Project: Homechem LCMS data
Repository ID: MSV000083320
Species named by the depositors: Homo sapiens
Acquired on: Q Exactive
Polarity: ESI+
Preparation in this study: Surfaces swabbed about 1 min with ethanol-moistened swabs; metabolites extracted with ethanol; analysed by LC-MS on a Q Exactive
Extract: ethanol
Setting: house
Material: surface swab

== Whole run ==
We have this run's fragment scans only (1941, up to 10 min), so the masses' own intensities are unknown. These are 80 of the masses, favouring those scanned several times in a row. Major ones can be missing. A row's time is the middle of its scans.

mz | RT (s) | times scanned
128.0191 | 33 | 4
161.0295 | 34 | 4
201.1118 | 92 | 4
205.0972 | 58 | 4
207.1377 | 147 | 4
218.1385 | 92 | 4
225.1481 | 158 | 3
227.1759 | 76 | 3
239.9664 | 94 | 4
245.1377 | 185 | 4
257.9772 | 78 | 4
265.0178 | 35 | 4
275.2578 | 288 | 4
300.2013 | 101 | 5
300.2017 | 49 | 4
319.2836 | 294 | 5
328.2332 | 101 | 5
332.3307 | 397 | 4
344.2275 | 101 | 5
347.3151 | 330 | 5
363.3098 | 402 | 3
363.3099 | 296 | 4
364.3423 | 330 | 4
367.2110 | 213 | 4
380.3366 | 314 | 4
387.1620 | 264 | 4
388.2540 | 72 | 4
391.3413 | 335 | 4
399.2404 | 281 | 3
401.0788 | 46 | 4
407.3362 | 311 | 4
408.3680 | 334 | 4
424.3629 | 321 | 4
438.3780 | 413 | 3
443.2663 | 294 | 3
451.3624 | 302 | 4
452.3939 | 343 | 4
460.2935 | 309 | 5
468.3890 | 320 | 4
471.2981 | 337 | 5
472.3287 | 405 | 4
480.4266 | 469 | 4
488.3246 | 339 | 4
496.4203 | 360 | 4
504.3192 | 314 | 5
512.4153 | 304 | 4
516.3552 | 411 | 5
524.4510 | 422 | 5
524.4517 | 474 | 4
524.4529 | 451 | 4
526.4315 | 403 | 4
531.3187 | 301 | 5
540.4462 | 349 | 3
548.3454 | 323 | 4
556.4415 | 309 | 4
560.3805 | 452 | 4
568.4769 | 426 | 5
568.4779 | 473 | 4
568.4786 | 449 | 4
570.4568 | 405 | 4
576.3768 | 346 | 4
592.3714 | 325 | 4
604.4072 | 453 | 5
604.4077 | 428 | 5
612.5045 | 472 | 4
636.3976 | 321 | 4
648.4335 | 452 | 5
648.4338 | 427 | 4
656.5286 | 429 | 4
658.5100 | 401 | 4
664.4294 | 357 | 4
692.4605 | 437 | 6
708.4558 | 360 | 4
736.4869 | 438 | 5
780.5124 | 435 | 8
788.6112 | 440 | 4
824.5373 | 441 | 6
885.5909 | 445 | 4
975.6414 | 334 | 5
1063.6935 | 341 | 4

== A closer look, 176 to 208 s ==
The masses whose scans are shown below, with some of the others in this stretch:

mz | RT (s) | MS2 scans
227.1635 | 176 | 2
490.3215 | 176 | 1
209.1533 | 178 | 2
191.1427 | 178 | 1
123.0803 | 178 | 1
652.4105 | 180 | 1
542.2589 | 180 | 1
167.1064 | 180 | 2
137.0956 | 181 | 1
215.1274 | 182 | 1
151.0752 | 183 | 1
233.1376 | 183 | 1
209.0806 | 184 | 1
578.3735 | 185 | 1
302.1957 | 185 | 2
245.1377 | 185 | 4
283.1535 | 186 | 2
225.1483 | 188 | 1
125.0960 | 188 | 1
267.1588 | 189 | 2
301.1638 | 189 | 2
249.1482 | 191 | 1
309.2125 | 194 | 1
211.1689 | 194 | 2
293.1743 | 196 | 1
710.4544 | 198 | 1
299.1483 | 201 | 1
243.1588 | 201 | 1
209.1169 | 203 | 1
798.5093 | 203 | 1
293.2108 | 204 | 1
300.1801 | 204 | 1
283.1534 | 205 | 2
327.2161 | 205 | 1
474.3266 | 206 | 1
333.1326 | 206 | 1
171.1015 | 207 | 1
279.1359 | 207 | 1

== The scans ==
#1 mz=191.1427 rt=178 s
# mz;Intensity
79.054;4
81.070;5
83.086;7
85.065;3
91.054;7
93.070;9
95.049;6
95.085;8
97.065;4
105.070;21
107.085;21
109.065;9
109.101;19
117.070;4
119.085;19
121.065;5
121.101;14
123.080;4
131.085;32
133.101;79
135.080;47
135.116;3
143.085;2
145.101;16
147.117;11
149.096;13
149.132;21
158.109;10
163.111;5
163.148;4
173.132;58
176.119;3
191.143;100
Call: Composition C13H19O+; not identified further.
Annotated peaks:
- 79.054 = C6H7+
- 81.070 = C6H9+
- 83.086 = C6H11+
- 91.054 = C7H7+
- 93.070 = C7H9+ (loss of C6H10O)
- 95.049 = C6H7O+ (loss of C7H12)
- 95.085 = C7H11+ (loss of C6H8O)
- 97.065 = C6H9O+ (loss of C7H10)
- 105.070 = C8H9+ (loss of C5H10O)
- 107.085 = C8H11+ (loss of C5H8O)
- 109.065 = C7H9O+ (loss of C6H10)
- 109.101 = C8H13+ (loss of C5H6O)
- 117.070 = C9H9+ (loss of C4H10O)
- 119.085 = C9H11+ (loss of C4H8O)
- 121.065 = C8H9O+ (loss of C5H10)
- 121.101 = C9H13+ (loss of C4H6O)
- 123.080 = C8H11O+ (loss of C5H8)
- 131.085 = C10H11+ (loss of C3H8O)
- 135.080 = C9H11O+ (loss of C4H8)
- 135.116 = C10H15+ (loss of C3H4O)
- 145.101 = C11H13+ (loss of C2H6O)
- 147.117 = C11H15+ (loss of C2H4O)
- 149.096 = C10H13O+ (loss of C3H6)
- 149.132 = C11H17+ (loss of C2H2O)
- 158.109 = C12H14+•
- 163.111 = C11H15O+ (loss of C2H4)
- 163.148 = C12H19+ (loss of CO)
- 173.132 = C13H17+ (loss of H2O)
- 191.143 = C13H19O+ (precursor)

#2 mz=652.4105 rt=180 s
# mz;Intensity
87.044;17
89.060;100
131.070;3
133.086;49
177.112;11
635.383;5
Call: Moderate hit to HO-PEG14-OH, OCCOCCOCCOCCOCCOCCOCCOCCOCCOCCOCCOCCOCCOCCO; C28H58O15 as [M+NH4]+. The formula is firmer than the structure.
Annotated peaks:
- 87.044 = C4H7O2+
- 89.060 = C4H9O2+
- 131.070 = C6H11O3+
- 177.112 = C8H17O4+

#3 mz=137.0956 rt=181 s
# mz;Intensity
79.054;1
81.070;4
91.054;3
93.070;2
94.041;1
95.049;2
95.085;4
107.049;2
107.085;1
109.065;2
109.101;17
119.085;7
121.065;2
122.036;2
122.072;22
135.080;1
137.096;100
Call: Composition C9H13O+; not identified further.
Annotated peaks:
- 79.054 = C6H7+ (loss of C3H6O)
- 81.070 = C6H9+ (loss of C3H4O)
- 91.054 = C7H7+ (loss of C2H6O)
- 93.070 = C7H9+ (loss of C2H4O)
- 95.049 = C6H7O+ (loss of C3H6)
- 95.085 = C7H11+ (loss of C2H2O)
- 107.049 = C7H7O+ (loss of C2H6)
- 109.065 = C7H9O+ (loss of C2H4)
- 109.101 = C8H13+ (loss of CO)
- 119.085 = C9H11+ (loss of H2O)
- 121.065 = C8H9O+ (loss of CH4)
- 122.072 = C8H10O+•
- 137.096 = C9H13O+ (precursor)

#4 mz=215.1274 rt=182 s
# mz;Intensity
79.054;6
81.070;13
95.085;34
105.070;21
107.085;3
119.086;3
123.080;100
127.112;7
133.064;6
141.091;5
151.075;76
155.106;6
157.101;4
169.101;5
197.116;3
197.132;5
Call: C11H19O4+; most likely C11H18O4 as [M+H]+. No structure assigned.
Annotated peaks:
- 79.054 = C6H7+
- 81.070 = C6H9+
- 95.085 = C7H11+
- 105.070 = C8H9+
- 123.080 = C8H11O+ (loss of C3H8O3)
- 127.112 = C8H15O+ (loss of C3H4O3)
- 133.064 = C9H9O+
- 141.091 = C8H13O2+ (loss of C3H6O2)
- 151.075 = C9H11O2+
- 155.106 = C9H15O2+ (loss of C2H4O2)

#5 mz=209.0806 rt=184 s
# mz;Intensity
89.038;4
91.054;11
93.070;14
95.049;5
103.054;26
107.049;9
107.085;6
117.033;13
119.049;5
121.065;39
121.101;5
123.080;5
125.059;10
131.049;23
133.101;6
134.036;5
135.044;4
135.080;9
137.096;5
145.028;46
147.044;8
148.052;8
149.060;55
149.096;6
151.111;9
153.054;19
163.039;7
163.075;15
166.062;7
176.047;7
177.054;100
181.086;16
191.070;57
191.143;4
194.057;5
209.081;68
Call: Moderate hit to Sinapaldehyde, COc1cc(C=CC=O)cc(OC)c1O; C11H12O4 as [M+H]+. The formula is firmer than the structure.
Annotated peaks:
- 89.038 = C7H5+
- 91.054 = C7H7+
- 93.070 = C7H9+
- 103.054 = C8H7+
- 107.049 = C7H7O+
- 117.033 = C8H5O+ (loss of C3H8O3)
- 119.049 = C8H7O+ (loss of C3H6O3)
- 121.065 = C8H9O+ (loss of C3H4O3)
- 131.049 = C9H7O+ (loss of C2H6O3)
- 145.028 = C9H5O2+
- 147.044 = C9H7O2+ (loss of C2H6O2)
- 149.060 = C9H9O2+ (loss of C2H4O2)
- 153.054 = C8H9O3+ (loss of C3H4O)
- 177.054 = C10H9O3+ (loss of CH4O)
- 191.070 = C11H11O3+ (loss of H2O)
- 209.081 = C11H13O4+ (precursor)

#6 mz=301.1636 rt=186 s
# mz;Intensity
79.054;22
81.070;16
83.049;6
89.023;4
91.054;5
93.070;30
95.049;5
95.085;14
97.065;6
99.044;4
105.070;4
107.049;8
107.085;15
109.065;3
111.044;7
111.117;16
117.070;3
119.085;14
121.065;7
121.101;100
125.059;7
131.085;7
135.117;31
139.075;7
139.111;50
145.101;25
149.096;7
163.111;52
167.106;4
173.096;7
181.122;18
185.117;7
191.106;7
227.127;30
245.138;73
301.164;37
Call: Composition C15H25O6+; not identified further.
Annotated peaks:
- 79.054 = C6H7+
- 81.070 = C6H9+
- 83.049 = C5H7O+
- 89.023 = C3H5O3+
- 91.054 = C7H7+
- 93.070 = C7H9+
- 95.049 = C6H7O+
- 95.085 = C7H11+
- 97.065 = C6H9O+
- 107.049 = C7H7O+
- 107.085 = C8H11+
- 111.044 = C6H7O2+
- 111.117 = C8H15+
- 119.085 = C9H11+
- 121.065 = C8H9O+
- 121.101 = C9H13+
- 125.059 = C7H9O2+
- 131.085 = C10H11+
- 135.117 = C10H15+
- 139.075 = C8H11O2+
- 139.111 = C9H15O+
- 145.101 = C11H13+
- 149.096 = C10H13O+
- 163.111 = C11H15O+
- 167.106 = C10H15O2+
- 173.096 = C12H13O+
- 181.122 = C11H17O2+
- 185.117 = C10H17O3+
- 191.106 = C12H15O2+
- 227.127 = C12H19O4+ (loss of C3H6O2)
- 245.138 = C12H21O5+ (loss of C3H4O)
- 301.164 = C15H25O6+ (precursor)

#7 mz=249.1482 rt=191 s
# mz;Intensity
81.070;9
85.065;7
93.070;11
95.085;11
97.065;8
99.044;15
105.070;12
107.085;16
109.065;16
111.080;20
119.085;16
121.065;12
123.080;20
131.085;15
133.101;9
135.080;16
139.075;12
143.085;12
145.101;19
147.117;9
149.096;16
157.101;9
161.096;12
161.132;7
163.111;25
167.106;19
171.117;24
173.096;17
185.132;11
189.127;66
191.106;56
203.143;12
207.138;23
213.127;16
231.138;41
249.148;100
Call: Composition C15H21O3+; not identified further.
Annotated peaks:
- 81.070 = C6H9+
- 85.065 = C5H9O+
- 93.070 = C7H9+
- 95.085 = C7H11+
- 97.065 = C6H9O+
- 99.044 = C5H7O2+
- 105.070 = C8H9+
- 107.085 = C8H11+
- 109.065 = C7H9O+
- 111.080 = C7H11O+
- 119.085 = C9H11+
- 121.065 = C8H9O+
- 123.080 = C8H11O+
- 131.085 = C10H11+
- 135.080 = C9H11O+
- 139.075 = C8H11O2+
- 143.085 = C11H11+
- 145.101 = C11H13+
- 147.117 = C11H15+
- 149.096 = C10H13O+
- 157.101 = C12H13+ (loss of C3H8O3)
- 161.096 = C11H13O+ (loss of C4H8O2)
- 161.132 = C12H17+ (loss of C3H4O3)
- 163.111 = C11H15O+ (loss of C4H6O2)
- 167.106 = C10H15O2+ (loss of C5H6O)
- 171.117 = C13H15+ (loss of C2H6O3)
- 173.096 = C12H13O+ (loss of C3H8O2)
- 185.132 = C14H17+ (loss of CH2O2 + H2O)
- 189.127 = C13H17O+ (loss of C2H4O2)
- 191.106 = C12H15O2+ (loss of C3H6O)
- 203.143 = C14H19O+ (loss of CH2O2)
- 207.138 = C13H19O2+ (loss of C2H2O)
- 213.127 = C15H17O+ (loss of 2 H2O)
- 231.138 = C15H19O2+ (loss of H2O)
- 249.148 = C15H21O3+ (precursor)

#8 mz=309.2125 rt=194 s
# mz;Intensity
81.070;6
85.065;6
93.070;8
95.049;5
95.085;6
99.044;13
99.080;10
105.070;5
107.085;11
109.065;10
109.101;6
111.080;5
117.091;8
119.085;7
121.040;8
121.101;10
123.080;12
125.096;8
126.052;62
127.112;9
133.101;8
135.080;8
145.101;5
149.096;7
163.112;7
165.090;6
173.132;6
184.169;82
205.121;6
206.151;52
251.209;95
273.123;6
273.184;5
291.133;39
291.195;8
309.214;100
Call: By mass alone: 109.101 C8H13+, 109.065 C7H9O+, 107.085 C8H11+, 105.070 C8H9+, 99.080 C6H11O+, 99.044 C5H7O2+, 95.085 C7H11+, 95.049 C6H7O+, 93.070 C7H9+, 85.065 C5H9O+, 81.070 C6H9+.

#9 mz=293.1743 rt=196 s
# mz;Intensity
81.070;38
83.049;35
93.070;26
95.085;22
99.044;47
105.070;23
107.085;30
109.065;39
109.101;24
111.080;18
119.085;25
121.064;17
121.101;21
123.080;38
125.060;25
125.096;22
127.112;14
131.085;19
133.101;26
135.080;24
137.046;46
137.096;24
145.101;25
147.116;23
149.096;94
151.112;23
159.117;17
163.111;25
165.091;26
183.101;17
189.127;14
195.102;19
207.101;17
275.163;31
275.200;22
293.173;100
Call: Composition C17H25O4+; not identified further.
Annotated peaks:
- 81.070 = C6H9+
- 83.049 = C5H7O+
- 93.070 = C7H9+
- 95.085 = C7H11+
- 99.044 = C5H7O2+
- 105.070 = C8H9+
- 107.085 = C8H11+
- 109.065 = C7H9O+
- 109.101 = C8H13+
- 111.080 = C7H11O+
- 119.085 = C9H11+
- 121.064 = C8H9O+
- 121.101 = C9H13+
- 123.080 = C8H11O+
- 125.060 = C7H9O2+
- 125.096 = C8H13O+
- 127.112 = C8H15O+
- 131.085 = C10H11+
- 135.080 = C9H11O+
- 137.096 = C9H13O+
- 145.101 = C11H13+
- 147.116 = C11H15+
- 149.096 = C10H13O+
- 151.112 = C10H15O+
- 159.117 = C12H15+
- 163.111 = C11H15O+
- 165.091 = C10H13O2+
- 183.101 = C10H15O3+
- 189.127 = C13H17O+
- 195.102 = C11H15O3+ (loss of C6H10O)
- 207.101 = C12H15O3+ (loss of C5H10O)
- 275.163 = C17H23O3+ (loss of H2O)
- 293.173 = C17H25O4+ (precursor)

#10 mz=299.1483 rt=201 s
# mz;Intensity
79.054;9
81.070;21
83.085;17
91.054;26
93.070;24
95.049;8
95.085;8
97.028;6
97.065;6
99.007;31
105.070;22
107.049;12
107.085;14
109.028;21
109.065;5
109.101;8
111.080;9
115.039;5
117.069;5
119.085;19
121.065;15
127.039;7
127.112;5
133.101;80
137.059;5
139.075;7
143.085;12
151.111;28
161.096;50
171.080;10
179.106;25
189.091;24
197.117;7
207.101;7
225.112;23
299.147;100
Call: C15H23O6+; most likely C15H22O6 as [M+H]+. No structure assigned.
Annotated peaks:
- 79.054 = C6H7+
- 81.070 = C6H9+
- 83.085 = C6H11+
- 91.054 = C7H7+
- 93.070 = C7H9+
- 95.049 = C6H7O+
- 95.085 = C7H11+
- 97.028 = C5H5O2+
- 97.065 = C6H9O+
- 99.007 = C4H3O3+
- 105.070 = C8H9+
- 107.049 = C7H7O+
- 107.085 = C8H11+
- 109.028 = C6H5O2+
- 109.065 = C7H9O+
- 109.101 = C8H13+
- 111.080 = C7H11O+
- 115.039 = C5H7O3+
- 117.069 = C9H9+
- 119.085 = C9H11+
- 121.065 = C8H9O+
- 127.039 = C6H7O3+
- 127.112 = C8H15O+
- 137.059 = C8H9O2+
- 139.075 = C8H11O2+
- 143.085 = C11H11+
- 151.111 = C10H15O+
- 161.096 = C11H13O+
- 171.080 = C12H11O+
- 179.106 = C11H15O2+
- 189.091 = C12H13O2+
- 197.117 = C11H17O3+
- 207.101 = C12H15O3+ (loss of C3H8O3)
- 225.112 = C12H17O4+ (loss of C3H6O2)
- 299.147 = C15H23O6+ (precursor)

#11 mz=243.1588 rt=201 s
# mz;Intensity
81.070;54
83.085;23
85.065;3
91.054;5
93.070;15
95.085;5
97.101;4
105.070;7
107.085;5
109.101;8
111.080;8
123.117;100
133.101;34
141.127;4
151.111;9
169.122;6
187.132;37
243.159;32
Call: C13H23O4+; most likely C13H22O4 as [M+H]+. No structure assigned.
Annotated peaks:
- 81.070 = C6H9+
- 83.085 = C6H11+
- 91.054 = C7H7+
- 93.070 = C7H9+
- 95.085 = C7H11+
- 97.101 = C7H13+
- 105.070 = C8H9+
- 107.085 = C8H11+
- 109.101 = C8H13+
- 111.080 = C7H11O+
- 123.117 = C9H15+
- 151.111 = C10H15O+ (loss of C3H8O3)
- 169.122 = C10H17O2+ (loss of C3H6O2)
- 187.132 = C10H19O3+ (loss of C3H4O)
- 243.159 = C13H23O4+ (precursor)

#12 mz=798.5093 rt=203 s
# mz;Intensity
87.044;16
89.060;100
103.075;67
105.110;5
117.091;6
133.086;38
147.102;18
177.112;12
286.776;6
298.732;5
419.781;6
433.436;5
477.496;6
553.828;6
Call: By mass alone: 147.102 C7H15O3+, 117.091 C6H13O2+, 103.075 C5H11O2+, 89.060 C4H9O2+, 87.044 C4H7O2+. Often a marker: 89.060 (polyethylene glycol unit); isomers are possible.

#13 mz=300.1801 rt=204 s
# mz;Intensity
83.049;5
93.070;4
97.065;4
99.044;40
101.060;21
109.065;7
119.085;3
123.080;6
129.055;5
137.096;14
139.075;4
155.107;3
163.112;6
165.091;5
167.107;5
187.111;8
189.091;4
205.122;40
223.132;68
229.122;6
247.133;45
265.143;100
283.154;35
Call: C15H26NO5+; most likely C15H22O5 as [M+NH4]+. No structure assigned.
Annotated peaks:
- 83.049 = C5H7O+
- 93.070 = C7H9+
- 97.065 = C6H9O+
- 99.044 = C5H7O2+
- 101.060 = C5H9O2+
- 109.065 = C7H9O+
- 123.080 = C8H11O+
- 129.055 = C6H9O3+
- 137.096 = C9H13O+
- 163.112 = C11H15O+
- 165.091 = C10H13O2+
- 167.107 = C10H15O2+
- 187.111 = C13H15O+
- 205.122 = C13H17O2+
- 223.132 = C13H19O3+ (loss of C2H7NO2)
- 229.122 = C15H17O2+
- 247.133 = C15H19O3+ (loss of 2 H2O + NH3)
- 265.143 = C15H21O4+ (loss of H2O + NH3)
- 283.154 = C15H23O5+ (loss of NH3)
Structure candidates for C15H22O5 [M+NH4]+, most likely first:
- 2,5,8,11,14-Pentadecanepentone, CC(=O)CCC(=O)CCC(=O)CCC(=O)CCC(C)=O: 0.13
- none of these: 0.87

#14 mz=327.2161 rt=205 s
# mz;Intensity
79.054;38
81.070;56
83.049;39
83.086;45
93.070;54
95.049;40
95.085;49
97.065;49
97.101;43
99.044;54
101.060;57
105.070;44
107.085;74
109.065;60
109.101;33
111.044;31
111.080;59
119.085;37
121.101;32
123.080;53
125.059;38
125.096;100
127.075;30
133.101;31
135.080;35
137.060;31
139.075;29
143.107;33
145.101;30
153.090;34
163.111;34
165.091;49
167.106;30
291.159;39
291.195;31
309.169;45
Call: Tentative composition C18H31O5+.
Annotated peaks:
- 79.054 = C6H7+
- 81.070 = C6H9+
- 83.049 = C5H7O+
- 83.086 = C6H11+
- 93.070 = C7H9+
- 95.049 = C6H7O+
- 95.085 = C7H11+
- 97.065 = C6H9O+
- 97.101 = C7H13+
- 99.044 = C5H7O2+
- 101.060 = C5H9O2+
- 105.070 = C8H9+
- 107.085 = C8H11+
- 109.065 = C7H9O+
- 109.101 = C8H13+
- 111.044 = C6H7O2+
- 111.080 = C7H11O+
- 119.085 = C9H11+
- 121.101 = C9H13+
- 123.080 = C8H11O+
- 125.059 = C7H9O2+
- 125.096 = C8H13O+
- 127.075 = C7H11O2+
- 135.080 = C9H11O+
- 137.060 = C8H9O2+
- 139.075 = C8H11O2+
- 143.107 = C8H15O2+
- 145.101 = C11H13+
- 153.090 = C9H13O2+
- 163.111 = C11H15O+
- 165.091 = C10H13O2+
- 167.106 = C10H15O2+
- 291.195 = C18H27O3+ (loss of 2 H2O)

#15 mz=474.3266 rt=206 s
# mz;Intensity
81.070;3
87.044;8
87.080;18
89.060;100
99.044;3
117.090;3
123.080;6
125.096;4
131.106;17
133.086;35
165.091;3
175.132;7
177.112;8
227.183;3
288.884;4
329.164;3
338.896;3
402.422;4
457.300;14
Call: C21H48NO10+; most likely C21H44O10 as [M+NH4]+. No structure assigned.
Annotated peaks:
- 87.044 = C4H7O2+
- 87.080 = C5H11O+
- 89.060 = C4H9O2+
- 123.080 = C8H11O+
- 131.106 = C7H15O2+
- 175.132 = C9H19O3+
- 177.112 = C8H17O4+
- 457.300 = C21H45O10+ (loss of NH3)
Structure candidates for C21H44O10 [M+NH4]+, most likely first:
- CCCOCCOCCOCCOCCOCCOCCOCCOCCOCCO: 0.44
- CC(C)OCCOCCOCCOCCOCCOCCOCCOCCOCCO: 0.14
- CC(C)C(O)COCCOCCOCCOCCOCCOCCOCCOCCO: 0.04
- none of these: 0.38

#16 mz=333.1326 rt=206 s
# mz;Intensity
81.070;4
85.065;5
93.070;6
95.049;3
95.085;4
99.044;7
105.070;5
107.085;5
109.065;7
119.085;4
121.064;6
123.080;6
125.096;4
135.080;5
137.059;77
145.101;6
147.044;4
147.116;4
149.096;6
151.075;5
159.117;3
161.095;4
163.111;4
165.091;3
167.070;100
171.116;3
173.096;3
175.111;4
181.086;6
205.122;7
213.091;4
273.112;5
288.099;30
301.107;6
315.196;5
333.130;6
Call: Composition C18H21O6+; not identified further.
Annotated peaks:
- 81.070 = C6H9+
- 85.065 = C5H9O+
- 93.070 = C7H9+
- 99.044 = C5H7O2+
- 105.070 = C8H9+
- 107.085 = C8H11+
- 109.065 = C7H9O+
- 121.064 = C8H9O+
- 123.080 = C8H11O+
- 135.080 = C9H11O+
- 137.059 = C8H9O2+
- 145.101 = C11H13+
- 149.096 = C10H13O+
- 151.075 = C9H11O2+
- 167.070 = C9H11O3+
- 175.111 = C12H15O+
- 181.086 = C10H13O3+
- 205.122 = C13H17O2+
- 273.112 = C16H17O4+ (loss of C2H4O2)
- 288.099 = C16H16O5+•
- 301.107 = C17H17O5+ (loss of CH4O)
- 333.130 = C18H21O6+ (precursor)

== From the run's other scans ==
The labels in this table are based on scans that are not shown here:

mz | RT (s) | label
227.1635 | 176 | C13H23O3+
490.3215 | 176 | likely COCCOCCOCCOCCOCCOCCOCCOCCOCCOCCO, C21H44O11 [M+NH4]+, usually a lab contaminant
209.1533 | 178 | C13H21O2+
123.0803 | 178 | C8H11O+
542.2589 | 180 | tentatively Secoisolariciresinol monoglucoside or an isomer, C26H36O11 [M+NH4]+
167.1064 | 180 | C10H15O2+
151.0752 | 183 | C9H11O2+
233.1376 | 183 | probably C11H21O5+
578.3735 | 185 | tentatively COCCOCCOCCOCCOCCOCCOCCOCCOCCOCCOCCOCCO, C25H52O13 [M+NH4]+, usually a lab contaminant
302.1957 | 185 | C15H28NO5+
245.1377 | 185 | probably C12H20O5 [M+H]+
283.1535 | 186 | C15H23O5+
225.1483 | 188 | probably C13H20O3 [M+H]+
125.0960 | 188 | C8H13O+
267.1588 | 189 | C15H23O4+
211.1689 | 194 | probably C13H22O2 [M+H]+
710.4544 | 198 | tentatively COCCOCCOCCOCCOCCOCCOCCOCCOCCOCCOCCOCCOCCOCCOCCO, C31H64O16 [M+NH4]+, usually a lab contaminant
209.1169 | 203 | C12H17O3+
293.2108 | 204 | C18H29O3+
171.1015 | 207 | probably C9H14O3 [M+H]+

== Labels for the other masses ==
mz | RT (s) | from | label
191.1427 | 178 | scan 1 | C13H19O+
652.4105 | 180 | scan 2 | tentatively HO-PEG14-OH or an isomer, C28H58O15 [M+NH4]+, usually a lab contaminant
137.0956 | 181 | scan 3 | C9H13O+
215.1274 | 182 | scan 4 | probably C11H18O4 [M+H]+
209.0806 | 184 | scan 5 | tentatively Sinapaldehyde or an isomer, C11H12O4 [M+H]+
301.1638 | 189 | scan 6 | C15H25O6+
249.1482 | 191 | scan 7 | C15H21O3+
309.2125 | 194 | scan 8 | unknown
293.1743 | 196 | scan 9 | C17H25O4+
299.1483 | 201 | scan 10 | probably C15H22O6 [M+H]+
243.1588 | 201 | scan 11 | probably C13H22O4 [M+H]+
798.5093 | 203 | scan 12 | unknown
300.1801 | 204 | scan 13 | probably C15H22O5 [M+NH4]+
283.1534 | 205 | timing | probably [M+H]+ of the molecule that gives 300.1801 (C15H22O5)
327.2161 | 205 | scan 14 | tentatively C18H31O5+
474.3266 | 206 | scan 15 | probably C21H44O10 [M+NH4]+
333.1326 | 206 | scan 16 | C18H21O6+
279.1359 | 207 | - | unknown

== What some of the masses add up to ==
- At 204 s, 2 masses probably come from one molecule, C15H22O5: 300.1801 [M+NH4]+ and 283.1534 [M+H]+.